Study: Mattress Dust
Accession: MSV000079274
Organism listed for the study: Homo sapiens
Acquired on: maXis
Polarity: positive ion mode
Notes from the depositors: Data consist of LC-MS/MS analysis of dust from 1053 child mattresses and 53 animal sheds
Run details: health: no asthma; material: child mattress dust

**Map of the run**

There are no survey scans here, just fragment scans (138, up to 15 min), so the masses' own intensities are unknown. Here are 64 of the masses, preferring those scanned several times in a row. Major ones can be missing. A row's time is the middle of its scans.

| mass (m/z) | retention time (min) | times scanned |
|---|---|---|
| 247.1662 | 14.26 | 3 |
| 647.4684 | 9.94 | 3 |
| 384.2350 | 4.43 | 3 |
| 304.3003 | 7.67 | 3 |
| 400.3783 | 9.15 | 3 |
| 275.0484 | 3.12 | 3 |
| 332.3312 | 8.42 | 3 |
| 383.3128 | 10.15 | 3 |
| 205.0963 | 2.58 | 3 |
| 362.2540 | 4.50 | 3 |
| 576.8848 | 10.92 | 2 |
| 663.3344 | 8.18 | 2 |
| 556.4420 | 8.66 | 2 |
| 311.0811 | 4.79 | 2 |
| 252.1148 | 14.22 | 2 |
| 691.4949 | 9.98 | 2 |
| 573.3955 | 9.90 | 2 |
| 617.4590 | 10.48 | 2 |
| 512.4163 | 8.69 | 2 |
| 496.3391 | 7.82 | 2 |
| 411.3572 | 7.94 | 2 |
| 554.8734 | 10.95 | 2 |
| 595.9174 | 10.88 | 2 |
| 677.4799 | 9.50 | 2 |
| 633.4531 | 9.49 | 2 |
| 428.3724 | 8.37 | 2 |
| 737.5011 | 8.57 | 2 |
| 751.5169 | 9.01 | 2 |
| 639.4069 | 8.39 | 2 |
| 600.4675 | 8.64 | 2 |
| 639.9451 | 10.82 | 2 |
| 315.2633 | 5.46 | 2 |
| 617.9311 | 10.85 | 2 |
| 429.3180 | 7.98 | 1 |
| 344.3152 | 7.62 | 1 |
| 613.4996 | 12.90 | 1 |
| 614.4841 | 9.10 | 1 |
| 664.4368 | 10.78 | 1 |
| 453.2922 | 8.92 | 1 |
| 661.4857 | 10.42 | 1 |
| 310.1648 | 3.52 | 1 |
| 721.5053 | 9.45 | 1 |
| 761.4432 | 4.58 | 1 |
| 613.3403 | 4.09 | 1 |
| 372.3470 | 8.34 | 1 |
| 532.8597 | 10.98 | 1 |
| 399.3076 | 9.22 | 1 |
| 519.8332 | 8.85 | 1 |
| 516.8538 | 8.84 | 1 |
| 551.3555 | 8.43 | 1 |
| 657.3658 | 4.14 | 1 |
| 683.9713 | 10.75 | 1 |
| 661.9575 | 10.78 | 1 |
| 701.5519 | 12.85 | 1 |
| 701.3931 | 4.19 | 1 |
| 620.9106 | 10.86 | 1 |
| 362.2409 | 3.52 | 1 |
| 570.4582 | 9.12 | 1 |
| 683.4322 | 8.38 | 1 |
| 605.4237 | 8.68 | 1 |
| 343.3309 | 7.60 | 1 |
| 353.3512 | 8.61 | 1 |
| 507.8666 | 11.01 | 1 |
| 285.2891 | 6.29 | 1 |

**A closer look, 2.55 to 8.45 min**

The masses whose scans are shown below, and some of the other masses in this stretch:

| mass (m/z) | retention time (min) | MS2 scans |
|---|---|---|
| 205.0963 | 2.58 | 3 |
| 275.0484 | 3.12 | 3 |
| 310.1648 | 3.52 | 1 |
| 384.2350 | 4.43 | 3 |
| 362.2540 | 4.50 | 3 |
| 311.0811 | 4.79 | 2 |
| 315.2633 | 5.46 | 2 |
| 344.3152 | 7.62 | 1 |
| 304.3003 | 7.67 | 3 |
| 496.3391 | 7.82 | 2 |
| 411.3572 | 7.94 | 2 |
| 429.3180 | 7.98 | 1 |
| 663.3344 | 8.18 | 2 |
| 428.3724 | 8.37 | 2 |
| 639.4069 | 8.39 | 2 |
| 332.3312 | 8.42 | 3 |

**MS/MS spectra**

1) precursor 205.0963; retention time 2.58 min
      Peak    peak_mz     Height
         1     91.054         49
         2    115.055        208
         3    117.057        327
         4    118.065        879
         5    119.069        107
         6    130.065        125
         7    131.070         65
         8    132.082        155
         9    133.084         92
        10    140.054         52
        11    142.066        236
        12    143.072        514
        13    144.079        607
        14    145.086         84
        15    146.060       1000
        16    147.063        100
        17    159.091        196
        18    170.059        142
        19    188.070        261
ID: [M+H]+, C11H12N2O2, NC(Cc1c[nH]c2ccccc12)C(=O)O, Tryptophan [level 2] A positional isomer or stereoisomer could give the same spectrum.
Annotated peaks:
  91.054 C7H7+
  115.055 C9H7+ loss of C2H6N2O2
  118.065 C8H8N+ from *c1c[nH]c2ccccc12
  130.065 C9H8N+ indolylmethyl (quinolinium)
  132.082 C9H10N+ from *Cc1c[nH]c2ccccc12
  142.066 C10H8N+ loss of CH5NO2
  144.079 C10H10N+ loss of CH3NO2
  146.060 C9H8NO+ loss of C2H5NO
  159.091 C10H11N2+ tryptophan immonium
  170.059 C11H8NO+ loss of H2O + NH3
  188.070 C11H10NO2+ loss of NH3

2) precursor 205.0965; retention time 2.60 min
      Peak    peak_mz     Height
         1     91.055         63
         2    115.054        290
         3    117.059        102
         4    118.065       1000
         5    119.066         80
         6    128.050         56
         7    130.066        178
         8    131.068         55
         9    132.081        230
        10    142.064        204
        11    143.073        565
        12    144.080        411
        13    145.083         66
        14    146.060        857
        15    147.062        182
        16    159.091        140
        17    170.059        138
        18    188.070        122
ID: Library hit: Tryptophan; C11H12N2O2; [M+H]+; NC(Cc1c[nH]c2ccccc12)C(=O)O.
Annotated peaks:
  91.055 C7H7+
  115.054 C9H7+ loss of C2H6N2O2
  118.065 C8H8N+ from *c1c[nH]c2ccccc12
  130.066 C9H8N+ indolylmethyl (quinolinium)
  132.081 C9H10N+ from *Cc1c[nH]c2ccccc12
  142.064 C10H8N+ loss of CH5NO2
  144.080 C10H10N+ loss of CH3NO2
  146.060 C9H8NO+ loss of C2H5NO
  159.091 C10H11N2+ tryptophan immonium
  170.059 C11H8NO+ loss of H2O + NH3
  188.070 C11H10NO2+ loss of NH3

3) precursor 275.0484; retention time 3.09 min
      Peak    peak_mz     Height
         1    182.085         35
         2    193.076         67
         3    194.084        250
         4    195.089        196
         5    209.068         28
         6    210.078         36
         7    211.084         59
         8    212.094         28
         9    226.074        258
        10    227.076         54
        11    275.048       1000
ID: Putatively Ensulizole (C13H10N2O3S, [M+H]+): O=S(=O)(O)c1ccc2[nH]c(-c3ccccc3)nc2c1.
Annotated peaks:
  193.076 C13H9N2+ from *c1ccc2[nH]c(-c3ccccc3)nc2c1
  211.084 C13H11N2O+ loss of O2S
  275.048 C13H11N2O3S+ (precursor)

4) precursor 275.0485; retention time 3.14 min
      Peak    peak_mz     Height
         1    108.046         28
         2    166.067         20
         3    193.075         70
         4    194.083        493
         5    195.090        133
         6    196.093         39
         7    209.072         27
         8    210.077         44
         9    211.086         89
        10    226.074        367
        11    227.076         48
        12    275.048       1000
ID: Neutral formula C13H10N2O3S ([M+H]+); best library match Ensulizole, SMILES O=S(=O)(O)c1ccc2[nH]c(-c3ccccc3)nc2c1.
Annotated peaks:
  108.046 C6H6NO+
  193.075 C13H9N2+ from *c1ccc2[nH]c(-c3ccccc3)nc2c1
  195.090 C13H11N2+ from *c1ccc2[nH]c(-c3ccccc3)nc2c1
  211.086 C13H11N2O+ loss of O2S
  275.048 C13H11N2O3S+ (precursor)

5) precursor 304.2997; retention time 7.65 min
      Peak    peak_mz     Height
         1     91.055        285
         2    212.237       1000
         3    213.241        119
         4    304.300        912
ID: Benzododecinium, CCCCCCCCCCCC[N+](C)(C)Cc1ccccc1 or a close isomer (C21H38N, [M]+).
Annotated peaks:
  91.055 C7H7+
  212.237 C14H30N+ loss of C7H8
  304.300 C21H38N+ (precursor)

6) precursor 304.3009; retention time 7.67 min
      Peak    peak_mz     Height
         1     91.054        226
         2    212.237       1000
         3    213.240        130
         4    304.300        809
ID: Benzododecinium, CCCCCCCCCCCC[N+](C)(C)Cc1ccccc1 or a close isomer (C21H38N, [M]+).
Annotated peaks:
  91.054 C7H7+
  212.237 C14H30N+ loss of C7H8
  304.300 C21H38N+ (precursor)

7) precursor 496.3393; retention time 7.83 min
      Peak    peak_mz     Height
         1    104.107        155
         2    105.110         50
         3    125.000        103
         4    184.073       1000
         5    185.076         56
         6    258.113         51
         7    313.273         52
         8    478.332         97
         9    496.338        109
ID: Level 3: LPC 16:0 | C24H50NO7P | [M+H]+. The spectrum gives chain length, not branching or attachment site.
Annotated peaks:
  104.107 C5H14NO+
  125.000 C2H6O4P+
  184.073 C5H15NO4P+
  313.273 C19H37O3+
  478.332 C24H49NO6P+ loss of H2O
  496.338 C24H51NO7P+ (precursor)

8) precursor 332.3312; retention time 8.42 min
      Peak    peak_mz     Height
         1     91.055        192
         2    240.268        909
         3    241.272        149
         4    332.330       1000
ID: Benzyl-dimethyl-tetradecylammonium, CCCCCCCCCCCCCC[N+](C)(C)Cc1ccccc1 or a close isomer (C23H42N, [M]+). Likely class: Benzene and substituted derivatives.
Annotated peaks:
  91.055 C7H7+
  240.268 C16H34N+ loss of C7H8
  332.330 C23H42N+ (precursor)

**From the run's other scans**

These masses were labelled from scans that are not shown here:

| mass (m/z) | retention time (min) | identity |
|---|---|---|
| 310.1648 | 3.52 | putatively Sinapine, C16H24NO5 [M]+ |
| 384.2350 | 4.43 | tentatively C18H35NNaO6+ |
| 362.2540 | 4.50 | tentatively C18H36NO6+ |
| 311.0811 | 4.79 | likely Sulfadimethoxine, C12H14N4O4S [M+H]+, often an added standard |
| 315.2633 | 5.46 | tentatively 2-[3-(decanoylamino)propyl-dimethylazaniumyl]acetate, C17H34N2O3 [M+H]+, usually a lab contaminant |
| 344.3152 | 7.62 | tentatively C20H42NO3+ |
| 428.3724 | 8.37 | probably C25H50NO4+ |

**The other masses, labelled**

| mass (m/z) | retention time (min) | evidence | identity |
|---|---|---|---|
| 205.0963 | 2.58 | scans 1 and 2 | putatively Tryptophan, C11H12N2O2 [M+H]+ |
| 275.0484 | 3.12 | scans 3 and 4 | putatively Ensulizole, C13H10N2O3S [M+H]+, usually a lab contaminant |
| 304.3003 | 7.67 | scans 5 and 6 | Benzododecinium or an isomer, C21H38N [M]+, usually a lab contaminant |
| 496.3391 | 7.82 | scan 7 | LPC 16:0, C24H50NO7P [M+H]+ |
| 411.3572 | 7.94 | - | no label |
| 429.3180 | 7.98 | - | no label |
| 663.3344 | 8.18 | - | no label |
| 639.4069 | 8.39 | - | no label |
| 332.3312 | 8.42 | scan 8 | Benzyl-dimethyl-tetradecylammonium or an isomer, C23H42N [M]+, usually a lab contaminant |